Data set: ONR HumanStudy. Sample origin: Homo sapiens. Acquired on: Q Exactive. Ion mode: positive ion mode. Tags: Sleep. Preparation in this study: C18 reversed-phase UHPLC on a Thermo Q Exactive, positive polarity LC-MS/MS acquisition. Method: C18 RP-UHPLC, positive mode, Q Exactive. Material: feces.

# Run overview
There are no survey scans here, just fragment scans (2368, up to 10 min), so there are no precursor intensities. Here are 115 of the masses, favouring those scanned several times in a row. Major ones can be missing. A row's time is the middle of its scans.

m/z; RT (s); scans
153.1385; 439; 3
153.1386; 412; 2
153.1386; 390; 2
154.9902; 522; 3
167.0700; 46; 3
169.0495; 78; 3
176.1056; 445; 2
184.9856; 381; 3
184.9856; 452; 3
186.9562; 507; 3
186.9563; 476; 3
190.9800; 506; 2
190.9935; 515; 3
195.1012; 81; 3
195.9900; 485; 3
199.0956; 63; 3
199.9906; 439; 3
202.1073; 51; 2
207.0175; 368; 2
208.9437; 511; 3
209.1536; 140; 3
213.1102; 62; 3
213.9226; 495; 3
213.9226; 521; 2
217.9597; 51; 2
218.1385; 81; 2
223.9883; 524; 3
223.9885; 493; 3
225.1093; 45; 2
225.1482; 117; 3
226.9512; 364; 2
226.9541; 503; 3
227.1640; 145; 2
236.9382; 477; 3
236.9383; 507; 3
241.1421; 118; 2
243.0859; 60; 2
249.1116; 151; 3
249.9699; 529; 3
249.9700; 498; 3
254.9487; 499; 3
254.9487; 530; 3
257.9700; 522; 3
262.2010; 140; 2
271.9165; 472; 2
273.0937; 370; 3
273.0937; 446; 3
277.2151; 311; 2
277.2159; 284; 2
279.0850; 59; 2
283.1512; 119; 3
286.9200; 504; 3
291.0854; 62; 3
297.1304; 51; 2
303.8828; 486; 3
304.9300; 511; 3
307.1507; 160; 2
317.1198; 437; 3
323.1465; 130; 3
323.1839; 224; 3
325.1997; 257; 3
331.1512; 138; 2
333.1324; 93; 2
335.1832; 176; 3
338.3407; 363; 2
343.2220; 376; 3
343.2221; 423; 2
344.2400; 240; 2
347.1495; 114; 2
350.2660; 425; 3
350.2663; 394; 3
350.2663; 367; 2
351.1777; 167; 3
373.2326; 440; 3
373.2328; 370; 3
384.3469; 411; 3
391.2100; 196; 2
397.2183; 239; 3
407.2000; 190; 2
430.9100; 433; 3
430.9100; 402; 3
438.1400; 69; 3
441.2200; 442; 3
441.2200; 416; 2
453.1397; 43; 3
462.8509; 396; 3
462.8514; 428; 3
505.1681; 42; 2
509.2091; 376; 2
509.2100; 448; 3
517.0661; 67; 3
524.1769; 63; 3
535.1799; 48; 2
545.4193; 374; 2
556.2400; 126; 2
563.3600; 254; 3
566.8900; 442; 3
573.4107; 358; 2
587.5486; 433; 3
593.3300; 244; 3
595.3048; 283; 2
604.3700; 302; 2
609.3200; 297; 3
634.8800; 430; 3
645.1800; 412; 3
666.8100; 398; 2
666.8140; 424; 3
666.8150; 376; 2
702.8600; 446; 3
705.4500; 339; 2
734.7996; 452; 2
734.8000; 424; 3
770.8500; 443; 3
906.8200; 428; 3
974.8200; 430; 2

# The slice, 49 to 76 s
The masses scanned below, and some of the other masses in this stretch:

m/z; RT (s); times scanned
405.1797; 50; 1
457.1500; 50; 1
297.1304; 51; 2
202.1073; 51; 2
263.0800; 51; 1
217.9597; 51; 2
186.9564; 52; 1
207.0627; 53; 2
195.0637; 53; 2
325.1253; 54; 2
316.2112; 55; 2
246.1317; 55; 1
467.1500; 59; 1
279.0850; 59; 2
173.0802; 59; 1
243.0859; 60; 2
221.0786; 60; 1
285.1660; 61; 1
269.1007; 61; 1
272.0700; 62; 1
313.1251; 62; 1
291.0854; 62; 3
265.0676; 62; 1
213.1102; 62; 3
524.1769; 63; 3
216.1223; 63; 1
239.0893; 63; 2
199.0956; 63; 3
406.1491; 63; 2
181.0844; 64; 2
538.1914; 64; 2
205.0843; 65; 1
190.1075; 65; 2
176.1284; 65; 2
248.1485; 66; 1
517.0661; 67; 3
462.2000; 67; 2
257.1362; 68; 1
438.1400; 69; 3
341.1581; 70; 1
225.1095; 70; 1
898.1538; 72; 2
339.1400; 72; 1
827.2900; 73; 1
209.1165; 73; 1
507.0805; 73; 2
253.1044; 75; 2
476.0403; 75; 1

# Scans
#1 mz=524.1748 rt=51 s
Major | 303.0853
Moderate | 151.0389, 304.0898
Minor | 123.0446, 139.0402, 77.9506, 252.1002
Ion C24H30NO12+, likely [M+NH4]+ of C24H26O12; structure open. This scan alone may not settle the call.
Fragment ions:
m/z 303.0853 C16H15O6+
m/z 151.0389 C8H7O3+

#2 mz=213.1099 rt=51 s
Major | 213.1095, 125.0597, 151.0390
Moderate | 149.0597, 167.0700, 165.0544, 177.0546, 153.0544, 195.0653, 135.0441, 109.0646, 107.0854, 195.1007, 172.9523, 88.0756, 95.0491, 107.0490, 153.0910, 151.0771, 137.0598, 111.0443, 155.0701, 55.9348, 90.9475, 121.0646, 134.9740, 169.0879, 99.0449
Losses from the precursor: H2O to 195.1007. Low-mass fragments fit 88.0756 C4H10NO+. No confident formula. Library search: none.

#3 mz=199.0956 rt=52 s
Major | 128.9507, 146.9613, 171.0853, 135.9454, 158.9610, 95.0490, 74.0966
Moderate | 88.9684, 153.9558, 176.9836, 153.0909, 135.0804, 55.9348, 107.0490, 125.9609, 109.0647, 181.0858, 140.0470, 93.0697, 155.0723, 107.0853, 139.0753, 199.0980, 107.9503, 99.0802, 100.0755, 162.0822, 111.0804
Ion formula C10H15O4+; adduct and structure open. This scan alone may not settle the call. Much of the strong signal is not assigned to this ion.

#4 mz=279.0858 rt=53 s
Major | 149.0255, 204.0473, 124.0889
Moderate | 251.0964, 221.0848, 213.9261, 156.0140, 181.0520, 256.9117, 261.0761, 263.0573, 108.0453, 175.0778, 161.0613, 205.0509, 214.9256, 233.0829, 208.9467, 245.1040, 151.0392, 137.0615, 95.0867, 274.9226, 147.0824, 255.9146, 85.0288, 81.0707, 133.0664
Losses from the precursor: H2O to 261.0761. Low-mass fragments fit 108.0453 C6H6NO+, 95.0867 C7H11+, 85.0288 C4H5O2+, 81.0707 C6H9+. No confident formula. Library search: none.

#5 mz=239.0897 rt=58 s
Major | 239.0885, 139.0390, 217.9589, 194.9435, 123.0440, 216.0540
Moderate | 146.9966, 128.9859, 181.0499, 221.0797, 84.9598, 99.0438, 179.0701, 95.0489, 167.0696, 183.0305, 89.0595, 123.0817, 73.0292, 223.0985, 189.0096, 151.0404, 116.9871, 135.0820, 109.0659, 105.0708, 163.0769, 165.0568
Ion formula probably C10H16NaO5+.

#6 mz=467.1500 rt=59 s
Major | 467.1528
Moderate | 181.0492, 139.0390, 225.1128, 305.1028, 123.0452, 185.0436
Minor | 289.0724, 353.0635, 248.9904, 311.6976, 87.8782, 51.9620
Ion C20H28NaO11+, likely [M+Na]+ of C20H28O11; structure open. This ion alone may not settle the call.
Fragment ions:
m/z 467.1528 C20H28NaO11+ (precursor)
m/z 305.1028 C16H17O6+
m/z 225.1128 C12H17O4+
m/z 185.0436 C8H9O5+
m/z 181.0492 C9H9O4+
m/z 139.0390 C7H7O3+
m/z 123.0452 C7H7O2+

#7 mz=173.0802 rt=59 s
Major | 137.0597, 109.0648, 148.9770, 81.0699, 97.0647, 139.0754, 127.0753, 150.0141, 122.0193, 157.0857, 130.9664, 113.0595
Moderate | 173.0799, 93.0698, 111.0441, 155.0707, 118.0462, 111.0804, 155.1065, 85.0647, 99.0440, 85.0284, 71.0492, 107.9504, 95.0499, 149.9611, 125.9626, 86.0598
Losses from the precursor: 2 H2O to 137.0597, CH2O2 to 127.0753, C2H4O2 to 113.0595, CH2O2 + H2O to 109.0648. Low-mass fragments fit 95.0499 C6H7O+, 93.0698 C7H9+, 85.0284 C4H5O2+, 81.0699 C6H9+. No confident formula. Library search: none.

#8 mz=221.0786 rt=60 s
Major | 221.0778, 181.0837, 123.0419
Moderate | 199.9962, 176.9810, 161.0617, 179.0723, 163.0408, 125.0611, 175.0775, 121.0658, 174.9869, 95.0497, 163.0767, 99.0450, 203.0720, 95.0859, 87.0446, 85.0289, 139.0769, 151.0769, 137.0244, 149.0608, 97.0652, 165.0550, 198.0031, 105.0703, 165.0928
Ion C10H14NaO4+, likely [M+Na]+ of C10H14O4; structure open.

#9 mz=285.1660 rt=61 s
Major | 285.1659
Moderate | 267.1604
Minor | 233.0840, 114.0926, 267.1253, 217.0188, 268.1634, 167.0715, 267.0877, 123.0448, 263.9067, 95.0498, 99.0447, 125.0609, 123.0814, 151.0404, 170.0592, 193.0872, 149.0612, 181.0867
Low-mass fragments fit 125.0609 C7H9O2+, 123.0448 C7H7O2+, 99.0447 C5H7O2+, 95.0498 C6H7O+. No confident formula. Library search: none.

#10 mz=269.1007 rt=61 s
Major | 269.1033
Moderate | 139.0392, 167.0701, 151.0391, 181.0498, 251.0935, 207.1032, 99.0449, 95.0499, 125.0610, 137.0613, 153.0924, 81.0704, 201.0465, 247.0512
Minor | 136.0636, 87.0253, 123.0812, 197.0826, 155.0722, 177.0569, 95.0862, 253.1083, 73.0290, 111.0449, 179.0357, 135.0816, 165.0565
Reads as calcium adduct ion (CaC11H21N2OS+).

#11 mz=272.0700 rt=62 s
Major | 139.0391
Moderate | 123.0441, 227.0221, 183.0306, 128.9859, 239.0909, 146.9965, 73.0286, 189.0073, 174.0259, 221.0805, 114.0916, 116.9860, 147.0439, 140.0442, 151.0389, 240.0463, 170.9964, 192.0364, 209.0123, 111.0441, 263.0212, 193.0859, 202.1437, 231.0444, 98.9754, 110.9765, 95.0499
Low-mass fragments fit 95.0499 C6H7O+, 73.0286 C3H5O2+. Ranked ion formulas (unconfirmed): C10H14N3O4S+, score 0.36. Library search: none.

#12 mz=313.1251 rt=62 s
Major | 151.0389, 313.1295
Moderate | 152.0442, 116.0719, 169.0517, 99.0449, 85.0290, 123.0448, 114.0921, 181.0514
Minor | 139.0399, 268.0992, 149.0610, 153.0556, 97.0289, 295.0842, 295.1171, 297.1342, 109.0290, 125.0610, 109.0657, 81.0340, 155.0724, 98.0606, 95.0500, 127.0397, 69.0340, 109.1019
Low-mass fragments fit 123.0448 C7H7O2+, 99.0449 C5H7O2+, 85.0290 C4H5O2+. No confident formula. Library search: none.

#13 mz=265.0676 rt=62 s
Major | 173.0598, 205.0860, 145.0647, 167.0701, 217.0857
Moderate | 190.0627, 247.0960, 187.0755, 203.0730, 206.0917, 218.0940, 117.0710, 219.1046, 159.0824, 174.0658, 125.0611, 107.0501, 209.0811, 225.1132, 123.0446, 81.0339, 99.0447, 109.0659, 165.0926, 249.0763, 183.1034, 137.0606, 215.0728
Low-mass fragments fit 109.0659 C7H9O+, 107.0501 C7H7O+, 99.0447 C5H7O2+. No confident formula. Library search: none.

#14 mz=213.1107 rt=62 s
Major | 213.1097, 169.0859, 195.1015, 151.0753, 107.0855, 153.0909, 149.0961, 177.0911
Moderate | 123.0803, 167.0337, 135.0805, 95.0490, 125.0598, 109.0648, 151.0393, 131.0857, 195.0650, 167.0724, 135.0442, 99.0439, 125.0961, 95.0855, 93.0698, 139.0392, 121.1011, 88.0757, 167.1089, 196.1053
Losses from the precursor: H2O to 195.1015, C2H4O2 to 153.0909. Low-mass fragments fit 107.0855 C8H11+, 95.0855 C7H11+, 93.0698 C7H9+, 88.0757 C4H10NO+. No confident formula. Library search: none.

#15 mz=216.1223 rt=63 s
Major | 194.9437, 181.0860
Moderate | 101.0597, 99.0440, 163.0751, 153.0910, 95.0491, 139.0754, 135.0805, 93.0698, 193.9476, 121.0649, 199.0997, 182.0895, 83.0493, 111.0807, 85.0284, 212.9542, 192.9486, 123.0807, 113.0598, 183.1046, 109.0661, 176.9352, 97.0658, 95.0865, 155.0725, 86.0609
Appears at about the same time as scan 8, and together they fit one molecule, C10H14O4, as [M+Na]+ there and [M+NH4]+ here. The ion is then C10H18NO4+.
Fragment ions:
m/z 181.0860 C10H13O3+ loss of H2O + NH3
m/z 163.0751 C10H11O2+ loss of 2 H2O + NH3
m/z 153.0910 C9H13O2+ loss of CH5NO2
m/z 139.0754 C8H11O2+ loss of C2H7NO2
m/z 135.0805 C9H11O+
m/z 121.0649 C8H9O+
m/z 113.0598 C6H9O2+
m/z 111.0807 C7H11O+
m/z 101.0597 C5H9O2+
m/z 99.0440 C5H7O2+
m/z 97.0658 C6H9O+
m/z 95.0865 C7H11+
m/z 95.0491 C6H7O+
m/z 93.0698 C7H9+
m/z 85.0284 C4H5O2+
m/z 83.0493 C5H7O+
Chance of each structure for C10H14O4 [M+NH4]+:
11% 1-(2-methyl-5-oxooxolan-2-yl)pentane-1,4-dione, CC(=O)CCC(=O)C1(C)CCC(=O)O1
5% CC1C2OC3(C)CC(=O)C1CC3(O)O2
84% something else

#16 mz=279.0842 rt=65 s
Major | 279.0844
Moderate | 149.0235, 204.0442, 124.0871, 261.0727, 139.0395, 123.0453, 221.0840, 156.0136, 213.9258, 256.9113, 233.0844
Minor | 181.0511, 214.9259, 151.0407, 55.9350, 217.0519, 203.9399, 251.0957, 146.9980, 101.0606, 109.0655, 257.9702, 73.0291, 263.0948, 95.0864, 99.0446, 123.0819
Losses from the precursor: H2O to 261.0727. Low-mass fragments fit 123.0453 C7H7O2+, 109.0655 C7H9O+, 101.0606 C5H9O2+, 95.0864 C7H11+, 73.0291 C3H5O2+. No confident formula. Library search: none.

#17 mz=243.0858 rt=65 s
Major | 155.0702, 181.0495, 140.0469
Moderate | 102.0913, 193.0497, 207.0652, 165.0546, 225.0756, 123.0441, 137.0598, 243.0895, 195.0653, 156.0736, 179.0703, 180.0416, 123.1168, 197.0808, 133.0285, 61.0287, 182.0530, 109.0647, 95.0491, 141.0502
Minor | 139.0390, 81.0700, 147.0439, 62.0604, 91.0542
Ion C11H15O6+, likely [M+H]+ of C11H14O6; structure open. Class: Organooxygen compounds.
Fragment ions:
m/z 225.0756 C11H13O5+ loss of H2O
m/z 207.0652 C11H11O4+ loss of 2 H2O
m/z 197.0808 C10H13O4+ loss of CH2O2
m/z 195.0653 C10H11O4+ loss of CH4O2
m/z 193.0497 C10H9O4+
m/z 181.0495 C9H9O4+ loss of C2H6O2
m/z 179.0703 C10H11O3+ loss of CH2O2 + H2O
m/z 165.0546 C9H9O3+ loss of C2H6O3
m/z 155.0702 C8H11O3+ loss of C3H4O3
m/z 147.0439 C9H7O2+
m/z 139.0390 C7H7O3+
m/z 137.0598 C8H9O2+
m/z 133.0285 C8H5O2+
m/z 123.0441 C7H7O2+
m/z 109.0647 C7H9O+
m/z 95.0491 C6H7O+
m/z 91.0542 C7H7+
m/z 81.0700 C6H9+
m/z 61.0287 C2H5O2+
Chance of each structure for C11H14O6 [M+H]+:
48% 2,3-dihydroxy-1-(4-hydroxy-3,5-dimethoxyphenyl)propan-1-one, COc1cc(C(=O)C(O)CO)cc(OC)c1O
4% methyl 2-hydroxy-2-(4-hydroxy-3,5-dimethoxyphenyl)acetate, COC(=O)C(O)c1cc(OC)c(O)c(OC)c1
48% something else

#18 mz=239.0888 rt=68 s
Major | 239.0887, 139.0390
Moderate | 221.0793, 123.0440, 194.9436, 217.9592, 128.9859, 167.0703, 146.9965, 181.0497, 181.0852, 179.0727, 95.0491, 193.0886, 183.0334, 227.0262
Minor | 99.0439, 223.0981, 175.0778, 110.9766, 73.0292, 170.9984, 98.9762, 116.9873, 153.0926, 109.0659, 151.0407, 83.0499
Ion formula probably C10H16NaO5+.

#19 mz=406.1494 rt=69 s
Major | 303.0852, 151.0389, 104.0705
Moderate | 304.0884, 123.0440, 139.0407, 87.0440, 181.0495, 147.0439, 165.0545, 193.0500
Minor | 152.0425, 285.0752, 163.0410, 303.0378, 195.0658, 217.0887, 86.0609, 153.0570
Ion C20H24NO8+, likely [M+H]+ of C20H23NO8; structure open. Class: Flavonoids.
Fragment ions:
m/z 303.0852 C16H15O6+
m/z 193.0500 C10H9O4+
m/z 181.0495 C9H9O4+
m/z 165.0545 C9H9O3+
m/z 151.0389 C8H7O3+
m/z 147.0439 C9H7O2+
m/z 123.0440 C7H7O2+
m/z 104.0705 C4H10NO2+
m/z 87.0440 C4H7O2+
Chance of each structure for C20H23NO8 [M+H]+:
20% O=C(O)CCCNCc1c(O)cc(O)c2c1OC(c1ccc(O)c(O)c1)C(O)C2 (in silico)
80% something else

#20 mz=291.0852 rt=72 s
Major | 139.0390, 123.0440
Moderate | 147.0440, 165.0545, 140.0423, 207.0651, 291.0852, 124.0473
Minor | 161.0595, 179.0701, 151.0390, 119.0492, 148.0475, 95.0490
C15H14O6, seen as [M+H]+. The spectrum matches epicatechin, Oc1cc(O)c2c(c1)OC(c1ccc(O)c(O)c1)C(O)C2 (MSI level 2). Alternative with the same formula: 3`,4,4`,5,7-Pentahydroxyflavan (Oc1cc(O)c2c(c1)OC(c1ccc(O)c(O)c1)CC2O).
Fragment ions:
m/z 291.0852 C15H15O6+ (precursor)
m/z 207.0651 C11H11O4+ loss of C4H4O2
m/z 179.0701 C10H11O3+
m/z 165.0545 C9H9O3+
m/z 161.0595 C10H9O2+
m/z 151.0390 C8H7O3+
m/z 147.0440 C9H7O2+
m/z 139.0390 C7H7O3+
m/z 123.0440 C7H7O2+
m/z 119.0492 C8H7O+
m/z 95.0490 C6H7O+

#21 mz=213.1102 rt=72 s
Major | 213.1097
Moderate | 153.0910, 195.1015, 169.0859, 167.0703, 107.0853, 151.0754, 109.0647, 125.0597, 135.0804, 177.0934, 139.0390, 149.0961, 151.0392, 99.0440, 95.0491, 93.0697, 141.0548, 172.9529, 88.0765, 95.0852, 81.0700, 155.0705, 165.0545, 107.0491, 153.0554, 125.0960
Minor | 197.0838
Low-mass fragments fit 107.0853 C8H11+, 95.0852 C7H11+, 93.0697 C7H9+, 88.0765 C4H10NO+. No confident formula. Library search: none.

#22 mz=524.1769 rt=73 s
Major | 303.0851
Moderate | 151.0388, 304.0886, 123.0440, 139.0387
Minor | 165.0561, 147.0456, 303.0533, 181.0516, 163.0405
Ion C24H30NO12+, likely [M+NH4]+ of C24H26O12; structure open.
Fragment ions:
m/z 303.0851 C16H15O6+
m/z 303.0533 C8H15O12+
m/z 151.0388 C8H7O3+
m/z 139.0387 C7H7O3+
m/z 123.0440 C7H7O2+

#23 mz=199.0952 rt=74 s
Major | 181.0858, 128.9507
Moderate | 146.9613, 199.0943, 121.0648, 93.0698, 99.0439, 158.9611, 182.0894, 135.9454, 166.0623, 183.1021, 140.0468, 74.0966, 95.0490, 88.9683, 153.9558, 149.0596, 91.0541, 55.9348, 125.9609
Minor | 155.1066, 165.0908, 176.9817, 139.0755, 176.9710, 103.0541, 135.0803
This mass peaks at the same time as that of scan 8, and the two masses fit one molecule, C10H14O4, as [M+Na]+ there and [M+H]+ here. So this ion is probably C10H15O4+.
Fragment ions:
m/z 199.0943 C10H15O4+ (precursor)
m/z 181.0858 C10H13O3+ loss of H2O
m/z 155.1066 C9H15O2+ loss of CO2
m/z 149.0596 C9H9O2+
m/z 139.0755 C8H11O2+ loss of C2H4O2
m/z 121.0648 C8H9O+ loss of C2H6O3
m/z 103.0541 C8H7+
m/z 99.0439 C5H7O2+
m/z 95.0490 C6H7O+
m/z 93.0698 C7H9+
m/z 91.0541 C7H7+

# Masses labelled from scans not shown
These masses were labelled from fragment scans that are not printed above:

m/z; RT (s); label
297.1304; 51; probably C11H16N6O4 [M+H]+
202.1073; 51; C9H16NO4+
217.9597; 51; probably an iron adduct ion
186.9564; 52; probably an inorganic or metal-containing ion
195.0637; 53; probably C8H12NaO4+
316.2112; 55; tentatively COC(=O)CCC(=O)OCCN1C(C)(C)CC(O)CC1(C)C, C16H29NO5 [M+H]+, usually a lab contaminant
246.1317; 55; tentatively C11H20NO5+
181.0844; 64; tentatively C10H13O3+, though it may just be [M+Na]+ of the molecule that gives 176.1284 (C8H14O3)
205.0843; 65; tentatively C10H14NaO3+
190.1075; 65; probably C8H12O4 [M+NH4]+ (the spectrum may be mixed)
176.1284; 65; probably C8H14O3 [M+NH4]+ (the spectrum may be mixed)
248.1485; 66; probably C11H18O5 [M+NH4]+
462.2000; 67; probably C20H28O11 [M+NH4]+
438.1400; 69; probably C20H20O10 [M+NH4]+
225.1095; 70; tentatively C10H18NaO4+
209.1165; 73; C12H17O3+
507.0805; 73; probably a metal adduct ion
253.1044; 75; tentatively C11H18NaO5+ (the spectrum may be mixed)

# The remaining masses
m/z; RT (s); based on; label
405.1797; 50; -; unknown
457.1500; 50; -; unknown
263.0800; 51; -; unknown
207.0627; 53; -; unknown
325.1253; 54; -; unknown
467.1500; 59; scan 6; probably C20H28O11 [M+Na]+
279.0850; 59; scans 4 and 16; unknown
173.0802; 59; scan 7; unknown
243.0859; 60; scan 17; probably C11H14O6 [M+H]+
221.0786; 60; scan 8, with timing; probably [M+Na]+ of the molecule that gives 199.0956 (C10H14O4)
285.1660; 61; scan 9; unknown
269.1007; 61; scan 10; probably a calcium adduct ion
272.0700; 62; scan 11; unknown
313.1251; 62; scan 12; unknown
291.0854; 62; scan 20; putatively epicatechin or an isomer, C15H14O6 [M+H]+
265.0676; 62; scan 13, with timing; probably [M+Na]+ of the molecule that gives 243.0859 (C11H14O6)
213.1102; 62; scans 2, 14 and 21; unknown
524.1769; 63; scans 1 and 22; probably C24H26O12 [M+NH4]+
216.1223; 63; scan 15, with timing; probably [M+NH4]+ of the molecule that gives 199.0956 (C10H14O4)
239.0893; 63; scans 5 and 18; tentatively C10H16NaO5+
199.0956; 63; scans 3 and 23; probably C10H14O4 [M+H]+
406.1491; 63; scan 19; probably C20H23NO8 [M+H]+
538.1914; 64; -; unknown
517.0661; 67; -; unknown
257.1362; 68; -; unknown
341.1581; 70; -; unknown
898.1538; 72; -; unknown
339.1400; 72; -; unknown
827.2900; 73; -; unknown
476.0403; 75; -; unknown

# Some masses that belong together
- At 60 s, 2 masses probably come from one molecule, C11H14O6: 243.0859 [M+H]+ and 265.0676 [M+Na]+.
- At 63 s, 3 masses probably come from one molecule, C10H14O4: 199.0956 [M+H]+, 221.0786 [M+Na]+ and 216.1223 [M+NH4]+.